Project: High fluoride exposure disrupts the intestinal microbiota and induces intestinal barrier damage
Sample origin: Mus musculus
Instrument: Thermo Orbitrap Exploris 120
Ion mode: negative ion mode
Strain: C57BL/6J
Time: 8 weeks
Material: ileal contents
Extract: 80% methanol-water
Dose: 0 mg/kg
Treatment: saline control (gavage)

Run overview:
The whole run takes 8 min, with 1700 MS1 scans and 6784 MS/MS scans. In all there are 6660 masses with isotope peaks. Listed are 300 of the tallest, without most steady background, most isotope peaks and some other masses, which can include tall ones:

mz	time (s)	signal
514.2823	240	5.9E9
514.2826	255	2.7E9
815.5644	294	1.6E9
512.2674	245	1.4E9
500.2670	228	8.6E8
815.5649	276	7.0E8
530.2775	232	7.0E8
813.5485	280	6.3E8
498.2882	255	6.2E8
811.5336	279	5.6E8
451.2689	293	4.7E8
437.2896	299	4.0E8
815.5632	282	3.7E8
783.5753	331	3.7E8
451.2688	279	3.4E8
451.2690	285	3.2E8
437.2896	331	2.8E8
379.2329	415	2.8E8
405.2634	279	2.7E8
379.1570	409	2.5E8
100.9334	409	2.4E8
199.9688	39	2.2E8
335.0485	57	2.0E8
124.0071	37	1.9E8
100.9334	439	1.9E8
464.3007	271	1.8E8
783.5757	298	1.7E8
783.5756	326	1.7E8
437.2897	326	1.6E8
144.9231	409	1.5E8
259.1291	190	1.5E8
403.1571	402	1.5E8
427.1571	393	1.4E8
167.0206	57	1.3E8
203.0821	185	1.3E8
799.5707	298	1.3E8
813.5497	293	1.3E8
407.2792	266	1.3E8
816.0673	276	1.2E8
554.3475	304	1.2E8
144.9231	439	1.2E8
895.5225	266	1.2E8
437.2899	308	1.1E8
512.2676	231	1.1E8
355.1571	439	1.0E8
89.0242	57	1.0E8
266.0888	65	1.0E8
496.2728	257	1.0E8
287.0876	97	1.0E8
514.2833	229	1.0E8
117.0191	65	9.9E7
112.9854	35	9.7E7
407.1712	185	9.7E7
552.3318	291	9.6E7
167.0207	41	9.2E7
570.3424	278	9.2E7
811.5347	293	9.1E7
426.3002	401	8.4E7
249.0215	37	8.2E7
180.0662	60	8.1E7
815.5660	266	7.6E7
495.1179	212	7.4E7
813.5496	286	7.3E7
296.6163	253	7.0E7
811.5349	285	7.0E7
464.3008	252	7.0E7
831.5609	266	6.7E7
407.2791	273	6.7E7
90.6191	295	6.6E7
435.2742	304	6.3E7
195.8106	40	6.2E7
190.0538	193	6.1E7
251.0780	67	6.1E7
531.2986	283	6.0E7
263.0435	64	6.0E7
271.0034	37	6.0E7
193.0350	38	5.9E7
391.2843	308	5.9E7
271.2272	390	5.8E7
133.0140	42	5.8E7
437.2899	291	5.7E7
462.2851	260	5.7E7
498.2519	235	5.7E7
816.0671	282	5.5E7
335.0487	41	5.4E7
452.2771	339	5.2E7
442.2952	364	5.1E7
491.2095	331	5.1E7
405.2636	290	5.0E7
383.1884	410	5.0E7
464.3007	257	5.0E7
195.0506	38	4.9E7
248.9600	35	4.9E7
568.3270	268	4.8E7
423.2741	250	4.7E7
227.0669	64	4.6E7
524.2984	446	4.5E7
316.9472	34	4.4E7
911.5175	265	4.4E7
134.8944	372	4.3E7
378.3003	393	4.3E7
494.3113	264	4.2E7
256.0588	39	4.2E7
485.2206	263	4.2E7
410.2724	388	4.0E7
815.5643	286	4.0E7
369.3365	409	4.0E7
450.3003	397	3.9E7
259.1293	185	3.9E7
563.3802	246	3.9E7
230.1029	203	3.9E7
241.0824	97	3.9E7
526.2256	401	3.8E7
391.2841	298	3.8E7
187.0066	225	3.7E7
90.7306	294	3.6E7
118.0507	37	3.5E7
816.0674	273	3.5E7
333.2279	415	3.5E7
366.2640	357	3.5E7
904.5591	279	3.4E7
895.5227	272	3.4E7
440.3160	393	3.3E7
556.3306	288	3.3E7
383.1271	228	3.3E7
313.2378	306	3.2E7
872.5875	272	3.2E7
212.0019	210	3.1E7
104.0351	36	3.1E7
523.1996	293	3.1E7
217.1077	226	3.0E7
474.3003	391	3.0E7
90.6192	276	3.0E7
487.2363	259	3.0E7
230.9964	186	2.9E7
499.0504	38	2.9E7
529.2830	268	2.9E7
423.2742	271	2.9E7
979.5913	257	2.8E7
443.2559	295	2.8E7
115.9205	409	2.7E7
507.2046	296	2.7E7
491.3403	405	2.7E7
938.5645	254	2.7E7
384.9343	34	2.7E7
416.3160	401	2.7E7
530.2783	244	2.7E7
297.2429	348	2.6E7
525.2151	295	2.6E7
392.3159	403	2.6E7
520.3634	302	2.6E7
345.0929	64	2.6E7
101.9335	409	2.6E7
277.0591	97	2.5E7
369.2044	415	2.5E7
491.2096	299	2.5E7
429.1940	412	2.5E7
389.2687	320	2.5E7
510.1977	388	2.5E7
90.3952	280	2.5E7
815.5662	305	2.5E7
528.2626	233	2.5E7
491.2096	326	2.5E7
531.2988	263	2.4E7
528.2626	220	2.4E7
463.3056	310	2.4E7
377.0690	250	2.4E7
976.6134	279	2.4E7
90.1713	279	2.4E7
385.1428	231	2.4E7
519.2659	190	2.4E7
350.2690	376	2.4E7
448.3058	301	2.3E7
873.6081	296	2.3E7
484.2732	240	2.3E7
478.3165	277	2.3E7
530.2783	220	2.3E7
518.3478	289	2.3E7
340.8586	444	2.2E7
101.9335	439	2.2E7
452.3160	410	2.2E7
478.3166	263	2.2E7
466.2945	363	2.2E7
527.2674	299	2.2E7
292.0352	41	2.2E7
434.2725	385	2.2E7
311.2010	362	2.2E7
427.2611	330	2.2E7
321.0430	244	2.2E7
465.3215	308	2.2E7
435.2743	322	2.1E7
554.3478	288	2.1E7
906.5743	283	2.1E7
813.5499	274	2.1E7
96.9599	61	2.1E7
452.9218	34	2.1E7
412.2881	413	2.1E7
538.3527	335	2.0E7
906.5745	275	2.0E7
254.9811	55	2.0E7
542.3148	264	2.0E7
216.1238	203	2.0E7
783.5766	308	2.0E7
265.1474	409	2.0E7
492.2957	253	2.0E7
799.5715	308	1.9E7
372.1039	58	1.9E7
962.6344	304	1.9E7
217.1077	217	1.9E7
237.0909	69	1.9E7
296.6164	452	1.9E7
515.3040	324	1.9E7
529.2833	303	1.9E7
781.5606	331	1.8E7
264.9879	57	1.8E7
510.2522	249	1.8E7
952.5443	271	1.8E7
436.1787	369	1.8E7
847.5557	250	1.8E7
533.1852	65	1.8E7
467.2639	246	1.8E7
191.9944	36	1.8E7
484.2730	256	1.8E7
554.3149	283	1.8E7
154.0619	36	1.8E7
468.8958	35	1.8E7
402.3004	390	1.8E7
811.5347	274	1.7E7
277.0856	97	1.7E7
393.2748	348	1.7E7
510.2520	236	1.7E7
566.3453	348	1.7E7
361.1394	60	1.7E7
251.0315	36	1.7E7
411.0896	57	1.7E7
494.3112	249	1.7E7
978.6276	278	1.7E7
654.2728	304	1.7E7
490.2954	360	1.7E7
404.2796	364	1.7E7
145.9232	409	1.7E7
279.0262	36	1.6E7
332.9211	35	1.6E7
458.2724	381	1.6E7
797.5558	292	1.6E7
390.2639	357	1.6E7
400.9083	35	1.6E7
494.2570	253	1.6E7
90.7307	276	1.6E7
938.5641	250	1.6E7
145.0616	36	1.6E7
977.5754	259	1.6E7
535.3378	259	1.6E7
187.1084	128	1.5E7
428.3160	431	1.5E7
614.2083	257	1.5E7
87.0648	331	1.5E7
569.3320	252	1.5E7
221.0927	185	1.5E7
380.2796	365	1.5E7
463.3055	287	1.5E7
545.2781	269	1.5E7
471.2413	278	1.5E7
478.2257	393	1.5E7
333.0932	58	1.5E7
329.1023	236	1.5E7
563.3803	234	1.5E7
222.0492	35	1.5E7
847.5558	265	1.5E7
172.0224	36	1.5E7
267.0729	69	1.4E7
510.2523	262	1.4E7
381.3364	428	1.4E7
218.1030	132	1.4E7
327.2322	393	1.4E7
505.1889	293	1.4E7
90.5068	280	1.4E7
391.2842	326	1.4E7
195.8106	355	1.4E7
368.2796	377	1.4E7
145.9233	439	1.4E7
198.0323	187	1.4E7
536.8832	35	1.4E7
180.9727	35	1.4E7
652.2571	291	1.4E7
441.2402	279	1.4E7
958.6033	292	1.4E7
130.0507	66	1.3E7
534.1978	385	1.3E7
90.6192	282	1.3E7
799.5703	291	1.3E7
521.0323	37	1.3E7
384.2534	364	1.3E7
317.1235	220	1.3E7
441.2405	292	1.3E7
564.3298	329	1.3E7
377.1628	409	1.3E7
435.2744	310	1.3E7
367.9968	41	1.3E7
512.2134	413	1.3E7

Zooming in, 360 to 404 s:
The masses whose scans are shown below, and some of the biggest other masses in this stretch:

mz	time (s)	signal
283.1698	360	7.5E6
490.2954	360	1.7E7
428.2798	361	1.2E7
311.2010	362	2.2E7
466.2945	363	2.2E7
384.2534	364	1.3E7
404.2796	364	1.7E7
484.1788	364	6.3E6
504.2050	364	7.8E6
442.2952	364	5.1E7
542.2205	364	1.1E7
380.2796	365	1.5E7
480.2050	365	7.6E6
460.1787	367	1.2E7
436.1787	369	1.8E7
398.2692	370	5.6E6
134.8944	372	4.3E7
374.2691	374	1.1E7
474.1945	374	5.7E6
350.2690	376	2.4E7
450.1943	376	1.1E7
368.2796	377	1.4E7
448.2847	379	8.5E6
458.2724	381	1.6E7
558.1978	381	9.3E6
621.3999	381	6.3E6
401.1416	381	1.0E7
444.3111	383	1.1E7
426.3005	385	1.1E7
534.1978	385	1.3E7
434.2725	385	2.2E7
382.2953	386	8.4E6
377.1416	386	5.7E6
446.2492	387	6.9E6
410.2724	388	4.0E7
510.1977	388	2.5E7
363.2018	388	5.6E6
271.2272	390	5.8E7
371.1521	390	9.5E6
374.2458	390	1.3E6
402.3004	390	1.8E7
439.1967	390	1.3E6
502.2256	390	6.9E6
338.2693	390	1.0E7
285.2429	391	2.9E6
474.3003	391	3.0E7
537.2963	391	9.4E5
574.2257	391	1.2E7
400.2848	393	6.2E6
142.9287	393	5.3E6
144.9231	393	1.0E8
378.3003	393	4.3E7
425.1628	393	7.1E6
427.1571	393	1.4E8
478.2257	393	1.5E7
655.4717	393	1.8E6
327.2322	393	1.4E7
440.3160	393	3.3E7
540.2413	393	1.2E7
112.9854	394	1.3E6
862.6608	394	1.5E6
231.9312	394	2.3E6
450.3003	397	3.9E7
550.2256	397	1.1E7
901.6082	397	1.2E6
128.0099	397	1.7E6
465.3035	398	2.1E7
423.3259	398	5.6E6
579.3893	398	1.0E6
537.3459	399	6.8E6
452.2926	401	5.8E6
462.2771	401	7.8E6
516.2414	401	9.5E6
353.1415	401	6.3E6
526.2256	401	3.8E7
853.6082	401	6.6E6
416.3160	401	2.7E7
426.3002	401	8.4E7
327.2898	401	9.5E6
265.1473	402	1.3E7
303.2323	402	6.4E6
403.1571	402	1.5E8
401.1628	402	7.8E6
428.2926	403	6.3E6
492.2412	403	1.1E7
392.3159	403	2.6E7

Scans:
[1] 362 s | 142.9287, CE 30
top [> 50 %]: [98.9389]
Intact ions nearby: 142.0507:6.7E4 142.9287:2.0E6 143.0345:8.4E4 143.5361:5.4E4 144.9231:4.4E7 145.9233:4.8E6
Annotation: Reads as inorganic or metal-containing ion. Confidence 0.80.

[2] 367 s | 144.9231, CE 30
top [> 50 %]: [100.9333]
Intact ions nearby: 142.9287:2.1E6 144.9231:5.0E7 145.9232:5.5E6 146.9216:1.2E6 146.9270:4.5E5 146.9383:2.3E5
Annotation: Reads as inorganic or metal-containing ion. A better scan would help confirm this. Confidence 0.78.

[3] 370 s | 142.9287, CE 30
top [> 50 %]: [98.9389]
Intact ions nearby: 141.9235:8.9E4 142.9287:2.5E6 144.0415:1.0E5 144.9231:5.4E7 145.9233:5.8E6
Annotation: Reads as inorganic or metal-containing ion. A better scan would help confirm this. Confidence 0.78.

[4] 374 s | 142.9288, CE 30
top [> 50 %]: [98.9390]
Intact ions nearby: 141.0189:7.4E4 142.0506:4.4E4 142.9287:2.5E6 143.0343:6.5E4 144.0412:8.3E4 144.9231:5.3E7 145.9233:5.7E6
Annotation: Reads as inorganic or metal-containing ion. A better scan would help confirm this. Confidence 0.78.

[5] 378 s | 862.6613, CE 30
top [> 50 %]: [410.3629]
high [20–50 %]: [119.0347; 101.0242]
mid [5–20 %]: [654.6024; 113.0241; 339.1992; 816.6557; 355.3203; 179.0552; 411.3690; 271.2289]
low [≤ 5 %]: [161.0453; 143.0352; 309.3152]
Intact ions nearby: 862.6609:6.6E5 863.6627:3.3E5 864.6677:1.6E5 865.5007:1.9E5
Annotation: Composition C47H92NO12-; not identified further. Confidence 0.98.
Peak assignments: 101.0242 C4H5O3- | 113.0241 C5H5O3- | 119.0347 C4H7O4- | 143.0352 C6H7O4- | 161.0453 C6H9O5- | 179.0552 C6H11O6- | 309.3152 C21H41O- | 339.1992 C25H25N-• | 355.3203 C22H43O3- | 410.3629 C25H48NO3- | 654.6024 C40H80NO5- | 816.6557 C46H90NO10- loss of CH2O2

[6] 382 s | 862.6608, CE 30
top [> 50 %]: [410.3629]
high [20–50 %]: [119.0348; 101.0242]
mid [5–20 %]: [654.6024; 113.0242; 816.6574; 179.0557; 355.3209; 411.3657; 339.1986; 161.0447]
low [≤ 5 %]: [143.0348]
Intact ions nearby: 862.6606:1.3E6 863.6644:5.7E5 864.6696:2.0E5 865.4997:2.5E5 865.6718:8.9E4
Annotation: Composition C47H92NO12-; not identified further. Confidence 0.98.
Peak assignments: 101.0242 C4H5O3- | 113.0242 C5H5O3- | 119.0348 C4H7O4- | 143.0348 C6H7O4- | 161.0447 C6H9O5- | 179.0557 C6H11O6- | 355.3209 C22H43O3- | 410.3629 C25H48NO3- | 654.6024 C40H80NO5- | 816.6574 C46H90NO10- loss of CH2O2

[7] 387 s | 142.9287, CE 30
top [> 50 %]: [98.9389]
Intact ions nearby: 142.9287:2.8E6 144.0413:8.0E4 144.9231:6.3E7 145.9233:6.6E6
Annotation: Reads as inorganic or metal-containing ion. A better scan would help confirm this. Confidence 0.78.

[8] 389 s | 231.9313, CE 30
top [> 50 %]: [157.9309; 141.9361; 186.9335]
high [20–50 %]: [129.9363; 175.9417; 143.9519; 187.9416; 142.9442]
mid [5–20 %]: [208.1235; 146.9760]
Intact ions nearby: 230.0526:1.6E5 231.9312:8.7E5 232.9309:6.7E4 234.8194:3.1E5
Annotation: Reads as inorganic or metal-containing ion. Confidence 0.80.

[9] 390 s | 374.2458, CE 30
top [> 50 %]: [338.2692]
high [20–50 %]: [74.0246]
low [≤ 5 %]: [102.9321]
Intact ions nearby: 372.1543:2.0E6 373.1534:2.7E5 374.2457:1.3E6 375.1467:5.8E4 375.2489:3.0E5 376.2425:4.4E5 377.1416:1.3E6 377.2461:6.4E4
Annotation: Tentatively the lipid FA 18:1 amide of glycine (C20H37NO3, [M+Cl]-). Confidence 0.52.
Peak assignments: 74.0246 C2H4NO2- | 338.2692 C20H36NO3- loss of HCl

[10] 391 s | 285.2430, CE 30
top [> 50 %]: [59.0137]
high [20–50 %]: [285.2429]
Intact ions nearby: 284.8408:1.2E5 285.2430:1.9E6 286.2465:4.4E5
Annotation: Composition C17H33O3-; not identified further. Confidence 0.99.
Peak assignments: 59.0137 C2H3O2- | 285.2429 precursor

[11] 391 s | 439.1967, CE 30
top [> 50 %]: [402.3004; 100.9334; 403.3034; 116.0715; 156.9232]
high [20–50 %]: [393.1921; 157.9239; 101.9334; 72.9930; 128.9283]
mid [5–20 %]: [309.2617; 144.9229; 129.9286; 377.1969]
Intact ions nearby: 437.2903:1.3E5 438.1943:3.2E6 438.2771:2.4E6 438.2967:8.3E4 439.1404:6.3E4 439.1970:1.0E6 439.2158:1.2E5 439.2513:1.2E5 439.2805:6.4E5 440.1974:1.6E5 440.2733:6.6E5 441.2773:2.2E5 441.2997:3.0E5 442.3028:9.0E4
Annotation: Mass differences fit CH2O2 to 393.1921.

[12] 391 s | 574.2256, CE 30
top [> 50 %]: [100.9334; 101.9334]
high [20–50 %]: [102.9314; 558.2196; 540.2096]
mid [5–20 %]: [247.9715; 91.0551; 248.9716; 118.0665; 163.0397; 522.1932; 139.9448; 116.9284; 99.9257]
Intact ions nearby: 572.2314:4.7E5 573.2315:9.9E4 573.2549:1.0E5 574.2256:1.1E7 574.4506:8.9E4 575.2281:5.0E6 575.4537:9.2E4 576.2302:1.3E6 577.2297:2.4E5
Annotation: No confident match or formula.

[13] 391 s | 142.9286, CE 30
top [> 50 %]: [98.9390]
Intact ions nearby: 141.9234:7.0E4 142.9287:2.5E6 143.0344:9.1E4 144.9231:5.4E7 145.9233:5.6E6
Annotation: Reads as inorganic or metal-containing ion. A better scan would help confirm this. Confidence 0.78.

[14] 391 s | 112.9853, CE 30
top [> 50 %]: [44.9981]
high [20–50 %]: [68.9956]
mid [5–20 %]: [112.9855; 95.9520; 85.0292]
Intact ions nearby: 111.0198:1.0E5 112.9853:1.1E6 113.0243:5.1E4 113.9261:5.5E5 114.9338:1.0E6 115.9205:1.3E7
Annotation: Composition C2H2NaO4-; not identified further. This ion alone may not settle the call. Confidence 0.92.
Peak assignments: 44.9981 CHO2- loss of CHNaO2 | 68.9956 CH2NaO2- loss of CO2 | 112.9855 precursor

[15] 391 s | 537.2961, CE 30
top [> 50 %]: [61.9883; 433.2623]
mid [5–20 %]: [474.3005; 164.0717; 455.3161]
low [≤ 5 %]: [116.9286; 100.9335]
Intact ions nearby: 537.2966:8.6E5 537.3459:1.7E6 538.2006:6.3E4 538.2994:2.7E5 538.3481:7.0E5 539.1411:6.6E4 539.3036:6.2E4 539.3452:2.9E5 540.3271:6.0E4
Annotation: Tentative formulas, best first: C31H41N2O6- 0.53. The spectrum may be mixed.

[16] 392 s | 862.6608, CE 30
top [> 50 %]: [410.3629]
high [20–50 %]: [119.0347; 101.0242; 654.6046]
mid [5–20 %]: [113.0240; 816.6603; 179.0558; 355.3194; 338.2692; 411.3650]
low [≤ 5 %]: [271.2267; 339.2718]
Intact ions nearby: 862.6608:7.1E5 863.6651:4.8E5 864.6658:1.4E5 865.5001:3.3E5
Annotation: Composition C47H92NO12-; not identified further. Confidence 0.98.
Peak assignments: 101.0242 C4H5O3- | 113.0240 C5H5O3- | 119.0347 C4H7O4- | 179.0558 C6H11O6- | 271.2267 C16H31O3- | 338.2692 C20H36NO3- | 410.3629 C25H48NO3- | 654.6046 C40H80NO5-

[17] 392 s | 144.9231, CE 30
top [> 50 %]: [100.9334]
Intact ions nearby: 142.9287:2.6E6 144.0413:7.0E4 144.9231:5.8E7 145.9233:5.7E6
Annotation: Reads as inorganic or metal-containing ion. A better scan would help confirm this. Confidence 0.78.

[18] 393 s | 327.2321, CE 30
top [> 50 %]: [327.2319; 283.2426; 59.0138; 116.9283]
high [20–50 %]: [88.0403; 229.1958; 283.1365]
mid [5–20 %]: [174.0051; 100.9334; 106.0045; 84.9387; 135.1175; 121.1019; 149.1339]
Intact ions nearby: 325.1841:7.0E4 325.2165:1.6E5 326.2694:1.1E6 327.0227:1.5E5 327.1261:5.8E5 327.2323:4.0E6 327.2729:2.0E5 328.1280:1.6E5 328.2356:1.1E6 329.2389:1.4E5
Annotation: Tentatively the lipid FA 22:6 (C22H32O2, [M-H]-). Confidence 0.62.
Peak assignments: 59.0138 C2H3O2- | 121.1019 C9H13- | 135.1175 C10H15- loss of C12H16O2 | 149.1339 C11H17- loss of C11H14O2 | 229.1958 C17H25- loss of C5H6O2 | 283.2426 C21H31- loss of CO2 | 327.2319 precursor

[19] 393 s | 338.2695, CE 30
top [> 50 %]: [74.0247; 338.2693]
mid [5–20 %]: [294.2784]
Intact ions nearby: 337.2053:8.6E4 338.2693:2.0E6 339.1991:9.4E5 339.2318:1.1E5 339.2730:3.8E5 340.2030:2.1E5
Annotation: Comes out with scan 9, and together they fit one molecule, C20H37NO3, as [M+Cl]- there and [M-H]- here. So this ion is probably C20H36NO3-.
Peak assignments: 74.0247 C2H4NO2- | 338.2693 precursor

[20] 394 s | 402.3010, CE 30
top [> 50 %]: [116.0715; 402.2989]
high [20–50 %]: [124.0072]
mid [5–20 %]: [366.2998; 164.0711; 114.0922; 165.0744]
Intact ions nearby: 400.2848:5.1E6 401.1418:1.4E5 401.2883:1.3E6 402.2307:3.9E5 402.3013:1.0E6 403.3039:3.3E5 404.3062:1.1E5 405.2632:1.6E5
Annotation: C25H40NO3-; most likely C25H41NO3 as [M-H]-. No structure assigned. Confidence 0.94.
Peak assignments: 114.0922 C6H12NO- | 116.0715 C5H10NO2- | 164.0711 C9H10NO2- | 402.2989 precursor

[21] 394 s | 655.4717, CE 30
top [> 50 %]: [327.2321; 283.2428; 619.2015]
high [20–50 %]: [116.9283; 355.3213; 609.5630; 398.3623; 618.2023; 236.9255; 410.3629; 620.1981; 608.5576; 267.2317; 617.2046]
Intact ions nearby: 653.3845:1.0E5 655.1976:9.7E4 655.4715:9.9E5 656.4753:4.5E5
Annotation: Elutes with scan 18, and together they fit one molecule, C22H32O2, as [M-H]- there and [2M-H]- here. The ion is then C44H63O4-.

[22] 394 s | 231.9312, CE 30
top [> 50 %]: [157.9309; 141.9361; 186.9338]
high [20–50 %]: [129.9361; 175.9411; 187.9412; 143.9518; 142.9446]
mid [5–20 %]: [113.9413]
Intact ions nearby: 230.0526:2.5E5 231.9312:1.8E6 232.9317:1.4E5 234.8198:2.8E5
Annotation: Reads as inorganic or metal-containing ion. Confidence 0.80.

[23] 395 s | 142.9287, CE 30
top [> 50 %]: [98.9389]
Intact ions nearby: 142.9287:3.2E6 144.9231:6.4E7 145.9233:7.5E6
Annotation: Reads as inorganic or metal-containing ion. A better scan would help confirm this. Confidence 0.78.

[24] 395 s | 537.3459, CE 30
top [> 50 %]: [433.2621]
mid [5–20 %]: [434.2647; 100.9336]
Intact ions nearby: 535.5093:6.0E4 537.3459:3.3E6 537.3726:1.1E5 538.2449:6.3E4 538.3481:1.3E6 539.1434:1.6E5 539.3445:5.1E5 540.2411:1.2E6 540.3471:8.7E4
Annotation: Tentative formulas, best first: C27H53O8S- 0.11.

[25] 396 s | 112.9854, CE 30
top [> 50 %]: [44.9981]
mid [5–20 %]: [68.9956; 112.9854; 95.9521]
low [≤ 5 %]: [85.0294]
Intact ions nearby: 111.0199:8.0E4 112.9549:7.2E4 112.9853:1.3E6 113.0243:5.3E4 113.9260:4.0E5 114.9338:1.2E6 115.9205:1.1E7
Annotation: Composition C2F3O2-; not identified further. Some main peaks are unassigned, so the spectrum may be mixed.

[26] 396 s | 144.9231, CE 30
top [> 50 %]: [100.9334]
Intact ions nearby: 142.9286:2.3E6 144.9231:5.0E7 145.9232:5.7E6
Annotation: Reads as inorganic or metal-containing ion. A better scan would help confirm this. Confidence 0.78.

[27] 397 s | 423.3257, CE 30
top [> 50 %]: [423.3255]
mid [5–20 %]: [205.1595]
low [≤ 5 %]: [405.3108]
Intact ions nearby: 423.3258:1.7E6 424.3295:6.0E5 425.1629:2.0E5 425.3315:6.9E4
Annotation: C29H43O2-; most likely C29H44O2 as [M-H]-. No structure assigned. Confidence 0.89.
Peak assignments: 205.1595 C14H21O- | 423.3255 precursor
Structure candidates for C29H44O2 [M-H]-, most likely first: CC(C)(C)c1cc(Cc2cc(C(C)(C)C)cc(C(C)(C)C)c2O)c(O)c(C(C)(C)C)c1 16% | CC(C)(C)CC(C)(C)c1ccc(O)c(Cc2cc(C(C)(C)CC(C)(C)C)ccc2O)c1 9% | something else 75%

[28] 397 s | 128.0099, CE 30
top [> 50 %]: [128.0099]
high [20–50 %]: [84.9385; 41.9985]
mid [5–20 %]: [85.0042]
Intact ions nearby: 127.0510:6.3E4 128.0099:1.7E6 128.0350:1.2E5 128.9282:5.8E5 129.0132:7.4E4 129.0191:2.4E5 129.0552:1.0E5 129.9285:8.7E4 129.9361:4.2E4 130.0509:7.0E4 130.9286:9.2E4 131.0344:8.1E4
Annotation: Composition C3H2N3O3-; not identified further. Confidence 1.00.
Peak assignments: 41.9985 CNO- loss of C2H2N2O2 | 85.0042 C2HN2O2- loss of HNCO | 128.0099 precursor

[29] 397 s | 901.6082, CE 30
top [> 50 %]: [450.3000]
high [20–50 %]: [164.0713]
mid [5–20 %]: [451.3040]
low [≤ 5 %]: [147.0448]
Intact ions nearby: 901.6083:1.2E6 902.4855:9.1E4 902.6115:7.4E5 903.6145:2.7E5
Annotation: Ion formula probably C58H81N2O6-. This ion alone may not settle the call. Confidence 0.61.
Peak assignments: 147.0448 C9H7O2- | 164.0713 C9H10NO2- | 450.3000 C29H40NO3-

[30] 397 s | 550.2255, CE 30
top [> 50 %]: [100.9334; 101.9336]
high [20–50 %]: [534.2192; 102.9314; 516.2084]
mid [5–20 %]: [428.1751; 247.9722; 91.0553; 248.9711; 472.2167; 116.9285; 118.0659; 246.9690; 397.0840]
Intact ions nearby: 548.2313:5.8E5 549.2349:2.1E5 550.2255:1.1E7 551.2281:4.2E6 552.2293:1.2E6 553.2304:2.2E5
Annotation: No confident match or formula.

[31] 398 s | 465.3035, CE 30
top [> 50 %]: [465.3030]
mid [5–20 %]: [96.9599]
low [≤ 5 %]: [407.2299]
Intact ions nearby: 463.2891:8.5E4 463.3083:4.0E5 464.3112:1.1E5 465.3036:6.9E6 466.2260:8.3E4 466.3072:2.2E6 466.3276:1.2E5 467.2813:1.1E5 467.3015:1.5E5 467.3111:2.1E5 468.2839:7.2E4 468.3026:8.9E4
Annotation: C27H45O4S-; most likely C27H46O4S as [M-H]-. No structure assigned. Confidence 0.85. Class: Steroids and steroid derivatives. A better scan would help confirm this.
Peak assignments: 96.9599 HO4S- | 465.3030 precursor
Structure candidates for C27H46O4S [M-H]-, most likely first: cholesterol sulfate, CC(C)CCCC(C)C1CCC2C3CC=C4CC(OS(=O)(=O)O)CCC4(C)C3CCC12C 29% | CC(C)CCCC(C)C1CCC2C3CC=C4C(OS(=O)(=O)O)CCCC4(C)C3CCC12C 9% | CC(CCC(C)(C)C)C1CCC2C3CC=C4CC(OS(=O)(=O)O)CCC4(C)C3CCC12C 7% | CC(C)CCCC(C)C1CC2C3CC=C4CC(OS(=O)(=O)O)CCC4(C)C3CCC2(C)C1 5% | CC(C)CCCC(C)C1CCC2C3CC=C4CCCC(OS(=O)(=O)O)C4(C)C3CCC12C 4% | something else 46%

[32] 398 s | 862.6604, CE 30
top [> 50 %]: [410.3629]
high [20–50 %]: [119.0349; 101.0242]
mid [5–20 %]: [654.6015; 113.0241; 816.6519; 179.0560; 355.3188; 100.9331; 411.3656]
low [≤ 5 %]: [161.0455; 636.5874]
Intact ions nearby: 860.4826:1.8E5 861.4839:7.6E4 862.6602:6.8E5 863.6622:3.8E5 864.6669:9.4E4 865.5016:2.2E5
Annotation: Composition C47H92NO12-; not identified further. Confidence 0.98.
Peak assignments: 101.0242 C4H5O3- | 113.0241 C5H5O3- | 119.0349 C4H7O4- | 161.0455 C6H9O5- | 179.0560 C6H11O6- | 410.3629 C25H48NO3- | 654.6015 C40H80NO5-

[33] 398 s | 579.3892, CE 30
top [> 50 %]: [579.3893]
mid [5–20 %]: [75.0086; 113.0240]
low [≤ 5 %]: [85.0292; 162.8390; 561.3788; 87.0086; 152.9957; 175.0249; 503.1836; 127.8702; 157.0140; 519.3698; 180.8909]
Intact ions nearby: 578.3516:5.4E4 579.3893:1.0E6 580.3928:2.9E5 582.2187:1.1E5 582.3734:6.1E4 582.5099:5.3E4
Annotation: Composition C33H55O8-; not identified further. Confidence 0.99. Class: Steroids and steroid derivatives.
Peak assignments: 75.0086 C2H3O3- | 85.0292 C4H5O2- | 87.0086 C3H3O3- | 113.0240 C5H5O3- | 157.0140 C6H5O5- | 175.0249 C6H7O6- | 561.3788 C33H53O7- loss of H2O | 579.3893 precursor

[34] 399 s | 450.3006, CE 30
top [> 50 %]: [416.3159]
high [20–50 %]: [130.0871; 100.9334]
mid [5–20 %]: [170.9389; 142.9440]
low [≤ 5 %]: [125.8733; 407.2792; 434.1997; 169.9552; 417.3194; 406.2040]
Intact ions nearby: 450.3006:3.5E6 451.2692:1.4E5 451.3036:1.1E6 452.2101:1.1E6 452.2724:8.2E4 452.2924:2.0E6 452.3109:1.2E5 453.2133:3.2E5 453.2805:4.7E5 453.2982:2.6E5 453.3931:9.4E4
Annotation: Composition C29H40NO3-; not identified further. A better scan would help confirm this. Some main peaks are unassigned, so the spectrum may be mixed.

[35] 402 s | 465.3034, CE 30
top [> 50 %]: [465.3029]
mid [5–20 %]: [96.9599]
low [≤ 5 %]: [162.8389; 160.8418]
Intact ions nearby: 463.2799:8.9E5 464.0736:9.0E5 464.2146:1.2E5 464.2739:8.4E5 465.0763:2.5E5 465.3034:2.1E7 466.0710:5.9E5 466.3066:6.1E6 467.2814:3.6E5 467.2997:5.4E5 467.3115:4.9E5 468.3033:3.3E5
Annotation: [M-H]- of C27H46O4S; a weak lead is cholesterol sulfate, CC(C)CCCC(C)C1CCC2C3CC=C4CC(OS(=O)(=O)O)CCC4(C)C3CCC12C or something close to it. Confidence 0.52. Class: Steroids and steroid derivatives.
Peak assignments: 96.9599 HO4S- | 465.3029 precursor
Structure candidates for C27H46O4S [M-H]-, most likely first: cholesterol sulfate, CC(C)CCCC(C)C1CCC2C3CC=C4CC(OS(=O)(=O)O)CCC4(C)C3CCC12C 39% | CC(CCC(C)(C)C)C1CCC2C3CC=C4CC(OS(=O)(=O)O)CCC4(C)C3CCC12C 10% | CC(C)CCCC(C)C1CCC2C3CC=C4C(OS(=O)(=O)O)CCCC4(C)C3CCC12C 7% | CC(C)CCCC(C)C1CC2C3CC=C4CC(OS(=O)(=O)O)CCC4(C)C3CCC2(C)C1 7% | CC(C)CCCC(C)C1CCC2C3CC=C4CCCC(OS(=O)(=O)O)C4(C)C3CCC12C 5% | something else 32%

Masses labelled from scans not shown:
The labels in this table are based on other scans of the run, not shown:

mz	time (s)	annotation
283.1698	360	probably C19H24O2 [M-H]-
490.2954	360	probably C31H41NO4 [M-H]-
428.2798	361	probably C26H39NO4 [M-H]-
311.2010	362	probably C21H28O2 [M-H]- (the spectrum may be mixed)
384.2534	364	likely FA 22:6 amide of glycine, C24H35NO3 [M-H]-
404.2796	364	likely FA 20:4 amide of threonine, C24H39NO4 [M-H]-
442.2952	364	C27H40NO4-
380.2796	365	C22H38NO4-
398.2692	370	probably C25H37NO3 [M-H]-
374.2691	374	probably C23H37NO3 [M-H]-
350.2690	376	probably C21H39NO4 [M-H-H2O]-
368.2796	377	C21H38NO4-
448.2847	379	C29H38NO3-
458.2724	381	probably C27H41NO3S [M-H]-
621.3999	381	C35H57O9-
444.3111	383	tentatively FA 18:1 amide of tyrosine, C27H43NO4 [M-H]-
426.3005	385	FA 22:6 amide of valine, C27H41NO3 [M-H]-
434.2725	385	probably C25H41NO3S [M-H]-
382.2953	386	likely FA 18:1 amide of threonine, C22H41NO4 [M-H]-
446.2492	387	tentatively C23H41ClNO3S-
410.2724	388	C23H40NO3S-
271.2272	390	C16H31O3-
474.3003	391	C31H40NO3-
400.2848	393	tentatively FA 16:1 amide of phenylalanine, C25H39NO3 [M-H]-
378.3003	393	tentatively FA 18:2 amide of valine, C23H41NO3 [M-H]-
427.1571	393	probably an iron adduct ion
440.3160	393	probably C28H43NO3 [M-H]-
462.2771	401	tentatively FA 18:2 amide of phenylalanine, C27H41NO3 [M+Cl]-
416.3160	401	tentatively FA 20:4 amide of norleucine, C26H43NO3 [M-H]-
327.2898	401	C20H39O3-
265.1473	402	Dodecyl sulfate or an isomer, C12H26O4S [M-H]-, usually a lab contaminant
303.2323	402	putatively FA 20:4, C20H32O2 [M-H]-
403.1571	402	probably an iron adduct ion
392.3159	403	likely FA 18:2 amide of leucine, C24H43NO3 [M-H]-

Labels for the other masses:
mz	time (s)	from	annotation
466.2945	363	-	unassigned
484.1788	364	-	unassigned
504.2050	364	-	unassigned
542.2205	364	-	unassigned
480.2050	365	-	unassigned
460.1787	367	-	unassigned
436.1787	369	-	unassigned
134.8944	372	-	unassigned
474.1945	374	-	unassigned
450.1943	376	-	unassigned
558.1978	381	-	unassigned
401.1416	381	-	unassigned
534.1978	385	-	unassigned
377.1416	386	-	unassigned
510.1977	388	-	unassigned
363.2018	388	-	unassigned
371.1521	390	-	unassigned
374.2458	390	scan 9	tentatively FA 18:1 amide of glycine, C20H37NO3 [M+Cl]-
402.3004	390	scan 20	probably C25H41NO3 [M-H]-
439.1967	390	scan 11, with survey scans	probably an isotope peak of 438.1944
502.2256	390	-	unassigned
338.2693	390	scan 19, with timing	probably [M-H]- of the molecule that gives 374.2458 (tentatively FA 18:1 amide of glycine)
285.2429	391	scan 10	C17H33O3-
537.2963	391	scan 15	unassigned
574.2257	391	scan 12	unassigned
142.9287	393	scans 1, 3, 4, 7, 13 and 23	probably an inorganic or metal-containing ion
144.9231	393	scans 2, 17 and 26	probably an inorganic or metal-containing ion
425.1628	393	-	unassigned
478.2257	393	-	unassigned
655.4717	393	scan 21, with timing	probably [2M-H]- of the molecule that gives 327.2322 (tentatively FA 22:6)
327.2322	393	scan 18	tentatively FA 22:6, C22H32O2 [M-H]-
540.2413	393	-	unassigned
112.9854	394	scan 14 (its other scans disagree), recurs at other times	probably C2H2NaO4- (perhaps background, or a peak's tail)
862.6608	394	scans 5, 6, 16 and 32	C47H92NO12-
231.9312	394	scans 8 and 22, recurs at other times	probably an inorganic or metal-containing ion (perhaps background, or a peak's tail)
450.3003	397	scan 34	probably C29H40NO3- (the spectrum may be mixed)
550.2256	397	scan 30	unassigned
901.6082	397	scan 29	tentatively C58H81N2O6-
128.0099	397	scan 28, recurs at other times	C3H2N3O3- (perhaps background, or a peak's tail)
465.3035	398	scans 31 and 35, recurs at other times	tentatively cholesterol sulfate or an isomer, C27H46O4S [M-H]- (perhaps background, or a peak's tail)
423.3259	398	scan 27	probably C29H44O2 [M-H]-
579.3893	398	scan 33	C33H55O8-
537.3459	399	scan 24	unassigned
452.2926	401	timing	probably [M+Cl]- of the molecule that gives 416.3160 (tentatively FA 20:4 amide of norleucine)
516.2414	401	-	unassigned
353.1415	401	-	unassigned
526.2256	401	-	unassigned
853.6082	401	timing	probably [2M-H]- of the molecule that gives 462.2771 (tentatively FA 18:2 amide of phenylalanine)
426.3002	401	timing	probably [M-H]- of the molecule that gives 462.2771 (tentatively FA 18:2 amide of phenylalanine)
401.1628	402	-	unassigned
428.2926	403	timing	probably [M+Cl]- of the molecule that gives 392.3159 (likely FA 18:2 amide of leucine)
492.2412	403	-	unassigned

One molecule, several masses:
- At 390 s, 2 masses probably come from one molecule, tentatively FA 18:1 amide of glycine (C20H37NO3): 374.2458 [M+Cl]- and 338.2693 [M-H]-.
- At 393 s, 2 masses probably come from one molecule, tentatively FA 22:6 (C22H32O2): 327.2322 [M-H]- and 655.4717 [2M-H]-.
- At 401 s, 3 masses probably come from one molecule, tentatively FA 18:2 amide of phenylalanine (C27H41NO3): 462.2771 [M+Cl]-, 426.3002 [M-H]- and 853.6082 [2M-H]-.
- At 401 s, 2 masses probably come from one molecule, tentatively FA 20:4 amide of norleucine (C26H43NO3): 416.3160 [M-H]- and 452.2926 [M+Cl]-.
- At 403 s, 2 masses probably come from one molecule, likely FA 18:2 amide of leucine (C24H43NO3): 392.3159 [M-H]- and 428.2926 [M+Cl]-.